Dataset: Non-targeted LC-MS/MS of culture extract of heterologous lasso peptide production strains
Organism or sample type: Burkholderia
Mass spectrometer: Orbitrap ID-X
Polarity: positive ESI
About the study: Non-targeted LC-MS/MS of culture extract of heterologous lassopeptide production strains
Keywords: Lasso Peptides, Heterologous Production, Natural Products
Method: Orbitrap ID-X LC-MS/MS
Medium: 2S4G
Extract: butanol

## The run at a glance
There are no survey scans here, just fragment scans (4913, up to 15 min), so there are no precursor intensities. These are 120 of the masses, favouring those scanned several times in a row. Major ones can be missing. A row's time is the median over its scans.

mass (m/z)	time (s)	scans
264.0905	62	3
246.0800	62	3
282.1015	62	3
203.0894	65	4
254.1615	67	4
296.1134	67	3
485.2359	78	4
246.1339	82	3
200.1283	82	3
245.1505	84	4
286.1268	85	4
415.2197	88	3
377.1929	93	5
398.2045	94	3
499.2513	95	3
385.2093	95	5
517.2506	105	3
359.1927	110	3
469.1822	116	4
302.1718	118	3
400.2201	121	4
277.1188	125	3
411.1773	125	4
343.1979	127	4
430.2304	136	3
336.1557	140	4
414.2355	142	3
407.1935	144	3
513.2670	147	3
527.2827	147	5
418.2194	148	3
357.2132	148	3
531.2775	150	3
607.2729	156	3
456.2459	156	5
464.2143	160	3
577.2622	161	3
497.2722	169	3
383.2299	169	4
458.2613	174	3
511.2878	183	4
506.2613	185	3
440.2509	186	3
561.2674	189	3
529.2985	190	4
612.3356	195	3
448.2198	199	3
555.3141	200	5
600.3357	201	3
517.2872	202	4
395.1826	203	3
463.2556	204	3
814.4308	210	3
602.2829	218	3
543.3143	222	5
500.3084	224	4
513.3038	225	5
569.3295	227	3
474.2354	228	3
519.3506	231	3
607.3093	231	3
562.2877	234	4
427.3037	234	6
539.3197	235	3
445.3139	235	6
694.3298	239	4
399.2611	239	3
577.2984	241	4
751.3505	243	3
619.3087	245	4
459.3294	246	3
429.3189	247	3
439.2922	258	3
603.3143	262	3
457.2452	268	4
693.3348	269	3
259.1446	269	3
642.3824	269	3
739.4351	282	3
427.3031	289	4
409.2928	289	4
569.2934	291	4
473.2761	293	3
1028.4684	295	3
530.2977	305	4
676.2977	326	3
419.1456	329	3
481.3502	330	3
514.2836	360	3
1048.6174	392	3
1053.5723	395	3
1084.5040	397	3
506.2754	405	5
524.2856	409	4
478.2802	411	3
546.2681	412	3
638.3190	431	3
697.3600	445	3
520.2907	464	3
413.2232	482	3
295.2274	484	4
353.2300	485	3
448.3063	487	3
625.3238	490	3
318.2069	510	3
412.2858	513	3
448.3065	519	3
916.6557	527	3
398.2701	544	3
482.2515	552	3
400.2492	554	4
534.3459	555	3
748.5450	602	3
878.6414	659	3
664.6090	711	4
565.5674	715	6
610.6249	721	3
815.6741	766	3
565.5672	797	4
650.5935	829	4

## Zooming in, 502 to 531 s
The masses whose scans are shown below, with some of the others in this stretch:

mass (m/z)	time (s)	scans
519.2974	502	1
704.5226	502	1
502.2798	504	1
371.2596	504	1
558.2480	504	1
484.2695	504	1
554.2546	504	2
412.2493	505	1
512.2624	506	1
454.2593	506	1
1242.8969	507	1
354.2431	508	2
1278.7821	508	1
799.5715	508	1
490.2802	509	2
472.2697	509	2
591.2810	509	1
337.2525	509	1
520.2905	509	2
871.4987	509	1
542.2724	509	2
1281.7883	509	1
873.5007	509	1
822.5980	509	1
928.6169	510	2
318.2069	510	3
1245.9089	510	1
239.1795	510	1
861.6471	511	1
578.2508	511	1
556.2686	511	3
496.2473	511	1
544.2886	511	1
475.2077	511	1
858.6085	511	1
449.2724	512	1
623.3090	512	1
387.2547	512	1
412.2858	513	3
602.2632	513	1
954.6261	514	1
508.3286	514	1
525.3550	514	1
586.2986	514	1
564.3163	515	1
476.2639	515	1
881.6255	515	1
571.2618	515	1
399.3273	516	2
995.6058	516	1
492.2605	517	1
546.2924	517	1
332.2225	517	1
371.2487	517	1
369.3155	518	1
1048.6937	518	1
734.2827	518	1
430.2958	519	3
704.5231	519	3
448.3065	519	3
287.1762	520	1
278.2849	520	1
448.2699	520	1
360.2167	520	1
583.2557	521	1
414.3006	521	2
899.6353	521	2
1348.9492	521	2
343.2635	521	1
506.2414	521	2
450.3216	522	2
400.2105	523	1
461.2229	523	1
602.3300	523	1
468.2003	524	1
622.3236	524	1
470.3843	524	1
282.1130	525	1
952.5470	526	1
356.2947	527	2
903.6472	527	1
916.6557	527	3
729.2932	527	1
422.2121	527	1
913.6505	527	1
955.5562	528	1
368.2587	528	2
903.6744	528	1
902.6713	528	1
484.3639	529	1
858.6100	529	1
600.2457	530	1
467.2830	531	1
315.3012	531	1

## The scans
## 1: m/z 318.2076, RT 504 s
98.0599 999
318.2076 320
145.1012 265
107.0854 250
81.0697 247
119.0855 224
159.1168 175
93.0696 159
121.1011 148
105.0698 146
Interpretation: The ion is C19H28NO3+.
Peak formulas, by exact mass: m/z 81.0697 C6H9+ | m/z 93.0696 C7H9+ | m/z 98.0599 C5H8NO+ | m/z 105.0698 C8H9+ | m/z 107.0854 C8H11+ | m/z 119.0855 C9H11+ | m/z 121.1011 C9H13+ | m/z 145.1012 C11H13+ | m/z 159.1168 C12H15+ | m/z 318.2076 precursor

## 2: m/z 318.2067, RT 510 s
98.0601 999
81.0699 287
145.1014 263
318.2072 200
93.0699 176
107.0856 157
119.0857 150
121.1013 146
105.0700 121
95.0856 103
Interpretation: The ion is C19H28NO3+.
Peak formulas, by exact mass: m/z 81.0699 C6H9+ | m/z 93.0699 C7H9+ | m/z 95.0856 C7H11+ | m/z 98.0601 C5H8NO+ | m/z 105.0700 C8H9+ | m/z 107.0856 C8H11+ | m/z 119.0857 C9H11+ | m/z 121.1013 C9H13+ | m/z 145.1014 C11H13+ | m/z 318.2072 precursor

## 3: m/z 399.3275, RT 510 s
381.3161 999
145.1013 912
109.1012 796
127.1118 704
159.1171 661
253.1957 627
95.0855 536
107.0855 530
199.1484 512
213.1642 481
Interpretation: The ion is C27H43O2+. Class: Steroids and steroid derivatives.
Peak formulas, by exact mass: m/z 95.0855 C7H11+ | m/z 107.0855 C8H11+ | m/z 109.1012 C8H13+ | m/z 127.1118 C8H15O+ | m/z 145.1013 C11H13+ | m/z 159.1171 C12H15+ | m/z 199.1484 C15H19+ | m/z 213.1642 C16H21+ | m/z 253.1957 C19H25+ | m/z 381.3161 C27H41O+ loss of H2O

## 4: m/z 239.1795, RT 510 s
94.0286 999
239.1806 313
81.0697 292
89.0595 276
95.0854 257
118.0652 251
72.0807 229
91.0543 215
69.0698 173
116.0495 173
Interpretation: Ion formula probably C18H23+. The call may need more than this one scan.

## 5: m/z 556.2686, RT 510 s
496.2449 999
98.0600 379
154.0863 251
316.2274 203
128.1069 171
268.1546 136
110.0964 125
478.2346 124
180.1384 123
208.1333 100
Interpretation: Ion C28H43ClNO8+, likely [M+H]+ of C28H42ClNO8; structure open.
Peak formulas, by exact mass: m/z 98.0600 C5H8NO+ | m/z 110.0964 C7H12N+ | m/z 128.1069 C7H14NO+ | m/z 154.0863 C8H12NO2+ | m/z 180.1384 C11H18NO+ | m/z 208.1333 C12H18NO2+ | m/z 268.1546 C14H22NO4+ | m/z 316.2274 C20H30NO2+ | m/z 478.2346 C26H37ClNO5+ loss of C2H6O3 | m/z 496.2449 C26H39ClNO6+ loss of C2H4O2
Chance of each structure for C28H42ClNO8 [M+H]+: Spliceostatin F, CC(=O)OC(C)C=CC(=O)NC1CC(C)C(CC=C(C)C=CC2CC(O)(CCl)CC(CC(=O)O)O2)OC1C (0.18) | something else (0.82)

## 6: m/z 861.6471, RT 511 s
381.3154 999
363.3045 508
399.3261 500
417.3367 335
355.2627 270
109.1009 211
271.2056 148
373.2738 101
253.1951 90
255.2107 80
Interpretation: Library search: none. No confident formula. Small ions: 109.1009 C8H13+.

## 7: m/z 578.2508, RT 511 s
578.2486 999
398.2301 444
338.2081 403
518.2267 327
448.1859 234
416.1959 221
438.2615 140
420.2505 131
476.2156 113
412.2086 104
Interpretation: Comes out with scan 5, and the two masses fit one molecule, C28H42ClNO8, as [M+H]+ there and [M+Na]+ here. Tentatively Spliceostatin F, CC(=O)OC(C)C=CC(=O)NC1CC(C)C(CC=C(C)C=CC2CC(O)(CCl)CC(CC(=O)O)O2)OC1C or a related isomer (C28H42ClNO8, [M+Na]+).
Peak formulas, by exact mass: m/z 416.1959 C22H32ClNNaO3+ | m/z 438.2615 C25H37NNaO4+ | m/z 448.1859 C22H32ClNNaO5+ | m/z 518.2267 C26H38ClNNaO6+ loss of C2H4O2 | m/z 578.2486 precursor
Chance of each structure for C28H42ClNO8 [M+Na]+: Spliceostatin F, CC(=O)OC(C)C=CC(=O)NC1CC(C)C(CC=C(C)C=CC2CC(O)(CCl)CC(CC(=O)O)O2)OC1C (0.41) | something else (0.59)

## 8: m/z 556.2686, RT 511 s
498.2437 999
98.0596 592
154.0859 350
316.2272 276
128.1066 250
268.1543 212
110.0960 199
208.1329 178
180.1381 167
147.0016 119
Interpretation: Elutes with scan 7, and together they fit one molecule, C28H42ClNO8, as [M+Na]+ there and [M+H]+ here. The ion is then C28H43ClNO8+.
Peak formulas, by exact mass: m/z 98.0596 C5H8NO+ | m/z 110.0960 C7H12N+ | m/z 128.1066 C7H14NO+ | m/z 154.0859 C8H12NO2+ | m/z 180.1381 C11H18NO+ | m/z 208.1329 C12H18NO2+ | m/z 268.1543 C14H22NO4+ | m/z 316.2272 C20H30NO2+
Chance of each structure for C28H42ClNO8 [M+H]+: Spliceostatin F, CC(=O)OC(C)C=CC(=O)NC1CC(C)C(CC=C(C)C=CC2CC(O)(CCl)CC(CC(=O)O)O2)OC1C (0.33) | something else (0.67)

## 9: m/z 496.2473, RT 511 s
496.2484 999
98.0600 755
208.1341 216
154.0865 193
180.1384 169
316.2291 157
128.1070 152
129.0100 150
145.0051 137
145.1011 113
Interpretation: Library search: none. No confident formula. Small ions: 154.0865 C8H12NO2+, 145.1011 C11H13+, 128.1070 C7H14NO+, 98.0600 C5H8NO+.

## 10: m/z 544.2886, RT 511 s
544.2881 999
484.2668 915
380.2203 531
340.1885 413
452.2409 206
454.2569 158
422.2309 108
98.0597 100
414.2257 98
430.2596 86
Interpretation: Tentatively COC1(C)CC2(CO2)C(O)C(C=CC(C)=CCC2OC(C)C(NC(=O)C=CC(C)OC(C)=O)CC2C)O1 or a related isomer (C28H43NO8, [M+Na]+).
Peak formulas, by exact mass: m/z 98.0597 C5H8NO+ | m/z 340.1885 C19H27NNaO3+ | m/z 380.2203 C22H31NNaO3+ | m/z 414.2257 C22H33NNaO5+ | m/z 422.2309 C24H33NNaO4+ | m/z 430.2596 C25H36NO5+ | m/z 452.2409 C25H35NNaO5+ loss of C3H8O3 | m/z 454.2569 C25H37NNaO5+ loss of C3H6O3 | m/z 484.2668 C26H39NNaO6+ loss of C2H4O2 | m/z 544.2881 precursor
Chance of each structure for C28H43NO8 [M+Na]+: COC1(C)CC2(CO2)C(O)C(C=CC(C)=CCC2OC(C)C(NC(=O)C=CC(C)OC(C)=O)CC2C)O1 (0.19) | CC(=O)OC(C)C=CC(=O)NC1CC(C)C(CC=C(C)C=CC2OC(C)(CO)CC3(CO3)C2O)OC1C (0.03) | something else (0.78)

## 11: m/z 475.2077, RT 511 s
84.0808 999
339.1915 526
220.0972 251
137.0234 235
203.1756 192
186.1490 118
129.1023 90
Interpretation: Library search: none. Ranked ion formulas (unconfirmed): C24H31N2O8+ 0.83. If C24H31N2O8+: fragment formulas: 339.1915 C17H27N2O5+, 220.0972 C12H14NO3+, 203.1756 C10H23N2O2+, 186.1490 C10H20NO2+, 137.0234 C7H5O3+, 129.1023 C6H13N2O+, 84.0808 C5H10N+.

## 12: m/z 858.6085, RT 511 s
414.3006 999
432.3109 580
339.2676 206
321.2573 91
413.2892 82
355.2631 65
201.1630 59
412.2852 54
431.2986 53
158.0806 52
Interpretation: Ion formula probably C50H84NO10+. Another ion of the same compound would help confirm this.
Peak formulas, by exact mass: m/z 158.0806 C7H12NO3+ | m/z 201.1630 C15H21+ | m/z 321.2573 C24H33+ | m/z 339.2676 C24H35O+ | m/z 355.2631 C24H35O2+ | m/z 412.2852 C26H38NO3+ | m/z 413.2892 C23H41O6+ | m/z 414.3006 C26H40NO3+ | m/z 432.3109 C26H42NO4+

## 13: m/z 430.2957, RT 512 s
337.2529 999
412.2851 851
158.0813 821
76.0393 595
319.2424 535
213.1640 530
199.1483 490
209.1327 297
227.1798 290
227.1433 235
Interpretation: The ion is C26H40NO4+.
Peak formulas, by exact mass: m/z 76.0393 C2H6NO2+ | m/z 158.0813 C7H12NO3+ | m/z 199.1483 C15H19+ | m/z 209.1327 C16H17+ | m/z 213.1640 C16H21+ | m/z 227.1433 C16H19O+ | m/z 227.1798 C17H23+ | m/z 319.2424 C24H31+ | m/z 337.2529 C24H33O+ loss of C2H7NO3 | m/z 412.2851 C26H38NO3+ loss of H2O

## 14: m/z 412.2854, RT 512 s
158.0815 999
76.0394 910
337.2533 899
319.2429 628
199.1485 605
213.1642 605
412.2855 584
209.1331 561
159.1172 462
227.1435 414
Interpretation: The ion is C26H38NO3+.
Peak formulas, by exact mass: m/z 76.0394 C2H6NO2+ | m/z 158.0815 C7H12NO3+ | m/z 159.1172 C12H15+ | m/z 199.1485 C15H19+ | m/z 209.1331 C16H17+ | m/z 213.1642 C16H21+ | m/z 227.1435 C16H19O+ | m/z 319.2429 C24H31+ loss of C2H7NO3 | m/z 337.2533 C24H33O+ loss of C2H5NO2 | m/z 412.2855 precursor

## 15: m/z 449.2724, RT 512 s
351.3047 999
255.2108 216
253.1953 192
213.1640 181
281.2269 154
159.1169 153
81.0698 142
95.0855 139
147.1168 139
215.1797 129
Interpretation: Ion formula probably C26H41O4S+.
Peak formulas, by exact mass: m/z 81.0698 C6H9+ | m/z 95.0855 C7H11+ | m/z 147.1168 C11H15+ | m/z 159.1169 C12H15+ | m/z 213.1640 C16H21+ | m/z 215.1797 C16H23+ | m/z 253.1953 C19H25+ | m/z 255.2108 C19H27+ | m/z 281.2269 C21H29+ | m/z 351.3047 C26H39+ loss of H2O4S

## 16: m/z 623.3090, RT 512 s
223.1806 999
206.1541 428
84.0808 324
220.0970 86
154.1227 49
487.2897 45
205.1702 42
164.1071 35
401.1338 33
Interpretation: Ion C33H43N4O8+, likely [M+H]+ of C33H42N4O8; structure open.
Peak formulas, by exact mass: m/z 84.0808 C5H10N+ | m/z 154.1227 C9H16NO+ | m/z 205.1702 C13H21N2+ | m/z 206.1541 C13H20NO+ | m/z 220.0970 C12H14NO3+ | m/z 223.1806 C13H23N2O+

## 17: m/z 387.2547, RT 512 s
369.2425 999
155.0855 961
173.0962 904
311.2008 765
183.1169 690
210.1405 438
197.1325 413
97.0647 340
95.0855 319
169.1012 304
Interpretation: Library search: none. No confident formula. Small ions: 169.1012 C13H13+, 155.0855 C12H11+, 97.0647 C6H9O+, 95.0855 C7H11+.

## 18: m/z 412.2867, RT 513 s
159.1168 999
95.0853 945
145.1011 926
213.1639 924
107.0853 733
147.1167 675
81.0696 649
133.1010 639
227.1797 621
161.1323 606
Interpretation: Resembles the [M+H]+ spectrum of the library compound (CC12CCC(O)CC1=CCC1C2CCC2(C)C(Nc3cc(C(=O)O)ccc3O)CCC12, m/z 426.2639); the precursor differs by +H2 -O. That gives C26H37NO3 ([M+H]+). The scaffold is a hypothesis.
Peak formulas, by exact mass: m/z 81.0696 C6H9+ | m/z 95.0853 C7H11+ | m/z 107.0853 C8H11+ | m/z 133.1010 C10H13+ | m/z 145.1011 C11H13+ | m/z 147.1167 C11H15+ | m/z 159.1168 C12H15+ | m/z 161.1323 C12H17+ | m/z 213.1639 C16H21+ | m/z 227.1797 C17H23+

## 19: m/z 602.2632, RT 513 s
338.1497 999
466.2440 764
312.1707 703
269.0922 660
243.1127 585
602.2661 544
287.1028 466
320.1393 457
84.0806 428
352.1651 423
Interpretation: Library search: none. No confident formula. Small ions: 84.0806 C5H10N+.

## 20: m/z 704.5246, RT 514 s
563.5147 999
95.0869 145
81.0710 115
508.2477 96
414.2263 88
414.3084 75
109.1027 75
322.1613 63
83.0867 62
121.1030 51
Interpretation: The ion is C38H75NO8P+.
Peak formulas, by exact mass: m/z 414.2263 C17H37NO8P+ | m/z 563.5147 C33H72O4P+

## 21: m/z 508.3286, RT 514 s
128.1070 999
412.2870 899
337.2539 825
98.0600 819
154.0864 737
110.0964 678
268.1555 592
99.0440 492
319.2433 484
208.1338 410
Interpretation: Ion C28H46NO7+, likely [M+H]+ of C28H45NO7; structure open. A better scan would help confirm this.
Peak formulas, by exact mass: m/z 98.0600 C5H8NO+ | m/z 99.0440 C5H7O2+ | m/z 110.0964 C7H12N+ | m/z 128.1070 C7H14NO+ | m/z 154.0864 C8H12NO2+ | m/z 208.1338 C12H18NO2+ | m/z 268.1555 C14H22NO4+

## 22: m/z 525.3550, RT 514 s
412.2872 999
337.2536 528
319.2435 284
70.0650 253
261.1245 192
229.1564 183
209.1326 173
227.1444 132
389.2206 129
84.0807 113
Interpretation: Ion formula probably C28H49N2O7+.

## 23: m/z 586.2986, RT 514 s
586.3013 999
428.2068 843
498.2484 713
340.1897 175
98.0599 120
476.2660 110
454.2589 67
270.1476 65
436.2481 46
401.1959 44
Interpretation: Ion C30H45NNaO9+, likely [M+Na]+ of C30H45NO9; structure open. Another ion of the same compound would help confirm this.
Peak formulas, by exact mass: m/z 98.0599 C5H8NO+ | m/z 270.1476 C15H21NNaO2+ | m/z 401.1959 C23H29O6+ | m/z 428.2068 C24H30NO6+ | m/z 436.2481 C27H34NO4+ | m/z 454.2589 C27H36NO5+ | m/z 476.2660 C26H38NO7+ | m/z 586.3013 precursor

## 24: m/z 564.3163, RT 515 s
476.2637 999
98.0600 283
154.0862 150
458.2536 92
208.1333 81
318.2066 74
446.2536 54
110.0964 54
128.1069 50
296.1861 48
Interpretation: Comes out with scan 23, and the two masses fit one molecule, C30H45NO9, as [M+Na]+ there and [M+H]+ here. That would make the ion C30H46NO9+.
Peak formulas, by exact mass: m/z 98.0600 C5H8NO+ | m/z 110.0964 C7H12N+ | m/z 128.1069 C7H14NO+ | m/z 154.0862 C8H12NO2+ | m/z 208.1333 C12H18NO2+ | m/z 296.1861 C16H26NO4+ | m/z 318.2066 C19H28NO3+ | m/z 446.2536 C25H36NO6+ | m/z 458.2536 C26H36NO6+ | m/z 476.2637 C26H38NO7+ loss of C4H8O2
Chance of each structure for C30H45NO9 [M+H]+: CC(C=CC1OC(CC(=O)O)CC2(CO2)C1O)=CCC1OC(C)C(NC(=O)C=CC(C)OC(=O)C(C)C)CC1C (in silico) (0.14) | something else (0.86)

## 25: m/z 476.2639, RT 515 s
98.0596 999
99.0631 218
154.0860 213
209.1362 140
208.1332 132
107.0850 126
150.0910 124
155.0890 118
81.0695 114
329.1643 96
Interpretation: The ion is C26H38NO7+.
Peak formulas, by exact mass: m/z 81.0695 C6H9+ | m/z 98.0596 C5H8NO+ | m/z 107.0850 C8H11+ | m/z 150.0910 C9H12NO+ | m/z 154.0860 C8H12NO2+ | m/z 208.1332 C12H18NO2+

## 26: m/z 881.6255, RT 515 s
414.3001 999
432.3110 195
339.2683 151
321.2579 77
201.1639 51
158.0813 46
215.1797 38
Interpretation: The ion is C52H85N2O9+. Another ion of the same compound would help confirm this.
Peak formulas, by exact mass: m/z 158.0813 C7H12NO3+ | m/z 201.1639 C15H21+ | m/z 321.2579 C24H33+ | m/z 339.2683 C24H35O+ | m/z 414.3001 C26H40NO3+ | m/z 432.3110 C26H42NO4+

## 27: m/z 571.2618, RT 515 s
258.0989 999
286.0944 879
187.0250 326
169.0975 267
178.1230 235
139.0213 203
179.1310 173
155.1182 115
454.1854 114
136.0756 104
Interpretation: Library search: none. No confident formula. Small ions: 169.0975 C8H13N2O2+, 155.1182 C8H15N2O+, 136.0756 C8H10NO+.

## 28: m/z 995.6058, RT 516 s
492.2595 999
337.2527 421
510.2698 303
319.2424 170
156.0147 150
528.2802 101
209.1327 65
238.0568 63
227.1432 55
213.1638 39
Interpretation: Ion formula probably C52H87N2O16+.
Peak formulas, by exact mass: m/z 156.0147 C2H6NO7+ | m/z 209.1327 C16H17+ | m/z 227.1432 C16H19O+ | m/z 238.0568 C7H12NO8+ | m/z 319.2424 C24H31+ | m/z 337.2527 C24H33O+ | m/z 492.2595 C26H38NO8+ | m/z 510.2698 C26H40NO9+

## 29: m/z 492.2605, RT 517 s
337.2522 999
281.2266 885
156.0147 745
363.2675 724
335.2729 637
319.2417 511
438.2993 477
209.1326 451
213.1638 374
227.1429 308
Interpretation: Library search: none. Ranked ion formulas (unconfirmed): C27H42NO3S2+ 0.18.

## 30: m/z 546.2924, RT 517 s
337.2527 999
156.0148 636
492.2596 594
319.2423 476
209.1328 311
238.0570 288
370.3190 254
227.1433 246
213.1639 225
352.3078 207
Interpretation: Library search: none. No confident formula. Mass differences fit 3 H2O to 492.2596.

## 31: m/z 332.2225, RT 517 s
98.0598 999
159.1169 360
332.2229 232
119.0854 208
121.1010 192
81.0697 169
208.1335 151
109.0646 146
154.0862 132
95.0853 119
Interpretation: The ion is C20H30NO3+.
Peak formulas, by exact mass: m/z 81.0697 C6H9+ | m/z 95.0853 C7H11+ | m/z 98.0598 C5H8NO+ | m/z 109.0646 C7H9O+ | m/z 119.0854 C9H11+ | m/z 121.1010 C9H13+ | m/z 154.0862 C8H12NO2+ | m/z 159.1169 C12H15+ | m/z 208.1335 C12H18NO2+ | m/z 332.2229 precursor

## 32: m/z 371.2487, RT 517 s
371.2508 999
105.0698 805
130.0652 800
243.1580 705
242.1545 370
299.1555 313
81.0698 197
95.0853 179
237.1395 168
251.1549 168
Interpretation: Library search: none. No confident formula. Small ions: 130.0652 C9H8N+, 105.0698 C8H9+, 95.0853 C7H11+, 81.0698 C6H9+.

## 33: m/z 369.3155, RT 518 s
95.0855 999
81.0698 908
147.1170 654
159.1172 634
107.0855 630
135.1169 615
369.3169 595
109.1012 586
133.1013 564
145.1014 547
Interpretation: The ion is C26H41O+.
Peak formulas, by exact mass: m/z 81.0698 C6H9+ | m/z 95.0855 C7H11+ | m/z 107.0855 C8H11+ | m/z 109.1012 C8H13+ | m/z 133.1013 C10H13+ | m/z 135.1169 C10H15+ | m/z 145.1014 C11H13+ | m/z 147.1170 C11H15+ | m/z 159.1172 C12H15+ | m/z 369.3169 precursor

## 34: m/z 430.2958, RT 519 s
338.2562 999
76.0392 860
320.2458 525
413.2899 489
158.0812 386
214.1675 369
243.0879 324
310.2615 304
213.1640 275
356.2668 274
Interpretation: Ion formula probably C26H40NO4+.

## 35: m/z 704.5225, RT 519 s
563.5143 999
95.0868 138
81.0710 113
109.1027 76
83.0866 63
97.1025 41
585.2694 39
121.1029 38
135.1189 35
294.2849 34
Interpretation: The ion is C38H75NO8P+.
Peak formulas, by exact mass: m/z 563.5143 C33H72O4P+

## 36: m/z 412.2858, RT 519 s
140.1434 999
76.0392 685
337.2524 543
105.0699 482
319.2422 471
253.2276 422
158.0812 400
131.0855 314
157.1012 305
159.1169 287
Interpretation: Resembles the [M+H-2H2O]+ spectrum of Glycoursodeoxycholic acid (CC(CCC(=O)NCC(=O)O)C1CCC2C3C(O)CC4CC(O)CCC4(C)C3CCC12C, m/z 414.3003); the precursor differs by -H2. Ion formula C26H38NO3+. Treat the relationship as a lead only.
Peak formulas, by exact mass: m/z 76.0392 C2H6NO2+ | m/z 105.0699 C8H9+ | m/z 131.0855 C10H11+ | m/z 157.1012 C12H13+ | m/z 158.0812 C7H12NO3+ | m/z 159.1169 C12H15+ | m/z 319.2422 C24H31+ loss of C2H7NO3 | m/z 337.2524 C24H33O+ loss of C2H5NO2

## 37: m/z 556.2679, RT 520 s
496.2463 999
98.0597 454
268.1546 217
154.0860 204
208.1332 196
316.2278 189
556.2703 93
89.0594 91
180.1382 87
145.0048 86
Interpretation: Appears at about the same time as scan 7, and together they fit one molecule, C28H42ClNO8, as [M+Na]+ there and [M+H]+ here. So this ion is probably C28H43ClNO8+.
Peak formulas, by exact mass: m/z 98.0597 C5H8NO+ | m/z 145.0048 C6H6ClO2+ | m/z 154.0860 C8H12NO2+ | m/z 180.1382 C11H18NO+ | m/z 208.1332 C12H18NO2+ | m/z 268.1546 C14H22NO4+ | m/z 316.2278 C20H30NO2+ | m/z 496.2463 C26H39ClNO6+ loss of C2H4O2 | m/z 556.2703 precursor
Chance of each structure for C28H42ClNO8 [M+H]+: Spliceostatin F, CC(=O)OC(C)C=CC(=O)NC1CC(C)C(CC=C(C)C=CC2CC(O)(CCl)CC(CC(=O)O)O2)OC1C (0.18) | something else (0.82)

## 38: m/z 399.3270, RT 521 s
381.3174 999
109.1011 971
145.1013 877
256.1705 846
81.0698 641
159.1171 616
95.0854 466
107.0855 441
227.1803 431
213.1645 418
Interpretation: The ion is C27H43O2+. Class: Steroids and steroid derivatives.
Peak formulas, by exact mass: m/z 81.0698 C6H9+ | m/z 95.0854 C7H11+ | m/z 107.0855 C8H11+ | m/z 109.1011 C8H13+ | m/z 145.1013 C11H13+ | m/z 159.1171 C12H15+ | m/z 213.1645 C16H21+ | m/z 227.1803 C17H23+

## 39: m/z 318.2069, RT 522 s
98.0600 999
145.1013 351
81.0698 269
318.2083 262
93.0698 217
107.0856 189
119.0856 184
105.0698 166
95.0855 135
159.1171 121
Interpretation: The ion is C19H28NO3+.
Peak formulas, by exact mass: m/z 81.0698 C6H9+ | m/z 93.0698 C7H9+ | m/z 95.0855 C7H11+ | m/z 98.0600 C5H8NO+ | m/z 105.0698 C8H9+ | m/z 107.0856 C8H11+ | m/z 119.0856 C9H11+ | m/z 145.1013 C11H13+ | m/z 159.1171 C12H15+ | m/z 318.2083 precursor

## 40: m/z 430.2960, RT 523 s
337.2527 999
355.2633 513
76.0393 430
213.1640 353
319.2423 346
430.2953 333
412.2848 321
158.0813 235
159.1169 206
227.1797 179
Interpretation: The ion is C26H40NO4+.
Peak formulas, by exact mass: m/z 76.0393 C2H6NO2+ | m/z 158.0813 C7H12NO3+ | m/z 159.1169 C12H15+ | m/z 213.1640 C16H21+ | m/z 227.1797 C17H23+ | m/z 319.2423 C24H31+ | m/z 337.2527 C24H33O+ loss of C2H7NO3 | m/z 355.2633 C24H35O2+ loss of C2H5NO2 | m/z 412.2848 C26H38NO3+ loss of H2O | m/z 430.2953 precursor

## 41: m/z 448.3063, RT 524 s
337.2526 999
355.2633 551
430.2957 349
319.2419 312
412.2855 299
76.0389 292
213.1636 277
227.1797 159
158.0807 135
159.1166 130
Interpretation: Level 2: glycocholic acid | C26H43NO6 | [M+H-H2O]+ | CC(CCC(O)=NCC(=O)O)C1CCC2C3C(O)CC4CC(O)CCC4(C)C3CC(O)C12C The spectrum does not separate it from glycohyocholic acid (CC(CCC(=O)NCC(=O)O)C1CCC2C3C(O)C(O)C4CC(O)CCC4(C)C3CCC12C).
Peak formulas, by exact mass: m/z 76.0389 C2H6NO2+ | m/z 158.0807 C7H12NO3+ | m/z 159.1166 C12H15+ | m/z 213.1636 C16H21+ | m/z 227.1797 C17H23+ | m/z 319.2419 C24H31+ | m/z 337.2526 C24H33O+ | m/z 355.2633 C24H35O2+ loss of C2H7NO3 | m/z 412.2855 C26H38NO3+ loss of 2 H2O | m/z 430.2957 C26H40NO4+ loss of H2O

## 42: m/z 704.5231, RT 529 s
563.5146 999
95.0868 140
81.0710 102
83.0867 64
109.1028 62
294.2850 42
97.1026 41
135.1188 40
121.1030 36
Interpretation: The ion is C38H75NO8P+. Class: Glycerophospholipids.
Peak formulas, by exact mass: m/z 563.5146 C33H72O4P+

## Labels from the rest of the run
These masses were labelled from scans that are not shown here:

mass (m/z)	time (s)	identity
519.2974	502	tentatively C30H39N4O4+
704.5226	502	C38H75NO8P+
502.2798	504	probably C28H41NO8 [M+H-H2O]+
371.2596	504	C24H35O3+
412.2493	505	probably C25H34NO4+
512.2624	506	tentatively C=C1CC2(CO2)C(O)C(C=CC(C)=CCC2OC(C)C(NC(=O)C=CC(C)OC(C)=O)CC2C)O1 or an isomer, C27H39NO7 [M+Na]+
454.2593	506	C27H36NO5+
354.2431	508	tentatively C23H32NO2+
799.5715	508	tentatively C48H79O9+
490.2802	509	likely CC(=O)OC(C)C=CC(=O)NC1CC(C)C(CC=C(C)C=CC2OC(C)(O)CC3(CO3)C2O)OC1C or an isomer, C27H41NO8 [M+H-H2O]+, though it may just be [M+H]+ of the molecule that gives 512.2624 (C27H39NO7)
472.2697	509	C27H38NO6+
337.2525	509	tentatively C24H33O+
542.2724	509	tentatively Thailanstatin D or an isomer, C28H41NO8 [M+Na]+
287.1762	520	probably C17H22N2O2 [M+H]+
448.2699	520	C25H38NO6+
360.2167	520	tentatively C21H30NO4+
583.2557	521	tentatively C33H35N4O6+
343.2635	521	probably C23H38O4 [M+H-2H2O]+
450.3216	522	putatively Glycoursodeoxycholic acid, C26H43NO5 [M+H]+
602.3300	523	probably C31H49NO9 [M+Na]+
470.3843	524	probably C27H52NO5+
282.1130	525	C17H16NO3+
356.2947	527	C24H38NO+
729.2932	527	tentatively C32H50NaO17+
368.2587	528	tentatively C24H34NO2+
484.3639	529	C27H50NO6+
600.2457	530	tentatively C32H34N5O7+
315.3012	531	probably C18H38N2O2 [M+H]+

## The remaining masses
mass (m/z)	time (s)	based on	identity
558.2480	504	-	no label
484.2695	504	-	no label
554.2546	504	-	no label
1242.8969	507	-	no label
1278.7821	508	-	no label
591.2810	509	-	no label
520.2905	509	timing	probably [M+H]+ of the molecule that gives 542.2724 (tentatively Thailanstatin D or an isomer)
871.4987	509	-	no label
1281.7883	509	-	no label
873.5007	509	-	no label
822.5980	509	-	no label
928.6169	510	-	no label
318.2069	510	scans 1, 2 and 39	C19H28NO3+
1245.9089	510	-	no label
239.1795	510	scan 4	tentatively C18H23+
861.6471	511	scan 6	no label
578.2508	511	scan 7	tentatively Spliceostatin F or an isomer, C28H42ClNO8 [M+Na]+
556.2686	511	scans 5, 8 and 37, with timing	probably [M+H]+ of the molecule that gives 578.2508 (tentatively Spliceostatin F or an isomer)
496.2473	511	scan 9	no label
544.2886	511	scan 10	tentatively COC1(C)CC2(CO2)C(O)C(C=CC(C)=CCC2OC(C)C(NC(=O)C=CC(C)OC(C)=O)CC2C)O1 or an isomer, C28H43NO8 [M+Na]+
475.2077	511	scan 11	no label
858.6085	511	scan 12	tentatively C50H84NO10+
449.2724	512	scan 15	tentatively C26H41O4S+
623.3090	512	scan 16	probably C33H42N4O8 [M+H]+
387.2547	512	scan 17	no label
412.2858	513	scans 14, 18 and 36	probably C26H37NO3 [M+H]+
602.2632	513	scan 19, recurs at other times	no label (perhaps background, or a peak's tail)
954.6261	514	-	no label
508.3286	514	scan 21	probably C28H45NO7 [M+H]+
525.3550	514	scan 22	tentatively C28H49N2O7+
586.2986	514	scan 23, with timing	probably [M+Na]+ of the molecule that gives 564.3163 (C30H45NO9)
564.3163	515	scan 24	probably C30H45NO9 [M+H]+
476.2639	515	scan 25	C26H38NO7+
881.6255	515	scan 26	probably C52H85N2O9+
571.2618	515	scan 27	no label
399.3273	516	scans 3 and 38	C27H43O2+
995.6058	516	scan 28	tentatively C52H87N2O16+
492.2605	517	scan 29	no label
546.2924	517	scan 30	no label
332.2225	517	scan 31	C20H30NO3+
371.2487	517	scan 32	no label
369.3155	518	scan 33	C26H41O+
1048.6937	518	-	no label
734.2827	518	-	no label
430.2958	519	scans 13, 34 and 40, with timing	probably [M+H-2H2O]+ of the molecule that gives 448.3065 (putatively glycocholic acid or an isomer)
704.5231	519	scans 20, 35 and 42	C38H75NO8P+
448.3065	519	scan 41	putatively glycocholic acid or an isomer, C26H43NO6 [M+H-H2O]+
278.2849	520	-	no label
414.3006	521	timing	probably [M+H-2H2O]+ of the molecule that gives 450.3216 (putatively Glycoursodeoxycholic acid)
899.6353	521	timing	probably [2M+H]+ of the molecule that gives 450.3216 (putatively Glycoursodeoxycholic acid)
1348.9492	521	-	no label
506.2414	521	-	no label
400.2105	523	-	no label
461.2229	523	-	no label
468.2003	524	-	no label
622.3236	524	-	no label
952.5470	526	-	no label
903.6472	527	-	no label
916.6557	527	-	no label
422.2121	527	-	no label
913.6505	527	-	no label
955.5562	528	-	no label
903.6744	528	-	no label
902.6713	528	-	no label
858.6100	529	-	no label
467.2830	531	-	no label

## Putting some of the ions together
- At 509 s, 2 masses probably come from one molecule, tentatively Thailanstatin D or an isomer (C28H41NO8): 542.2724 [M+Na]+ and 520.2905 [M+H]+.
- At 511 s, 2 masses probably come from one molecule, tentatively Spliceostatin F or an isomer (C28H42ClNO8): 578.2508 [M+Na]+ and 556.2686 [M+H]+.
- At 515 s, 2 masses probably come from one molecule, C30H45NO9: 564.3163 [M+H]+ and 586.2986 [M+Na]+.
- At 519 s, 2 masses probably come from one molecule, putatively glycocholic acid or an isomer (C26H43NO6): 448.3065 [M+H-H2O]+ and 430.2958 [M+H-2H2O]+.
- At 522 s, 3 masses probably come from one molecule, putatively Glycoursodeoxycholic acid (C26H43NO5): 450.3216 [M+H]+, 414.3006 [M+H-2H2O]+ and 899.6353 [2M+H]+.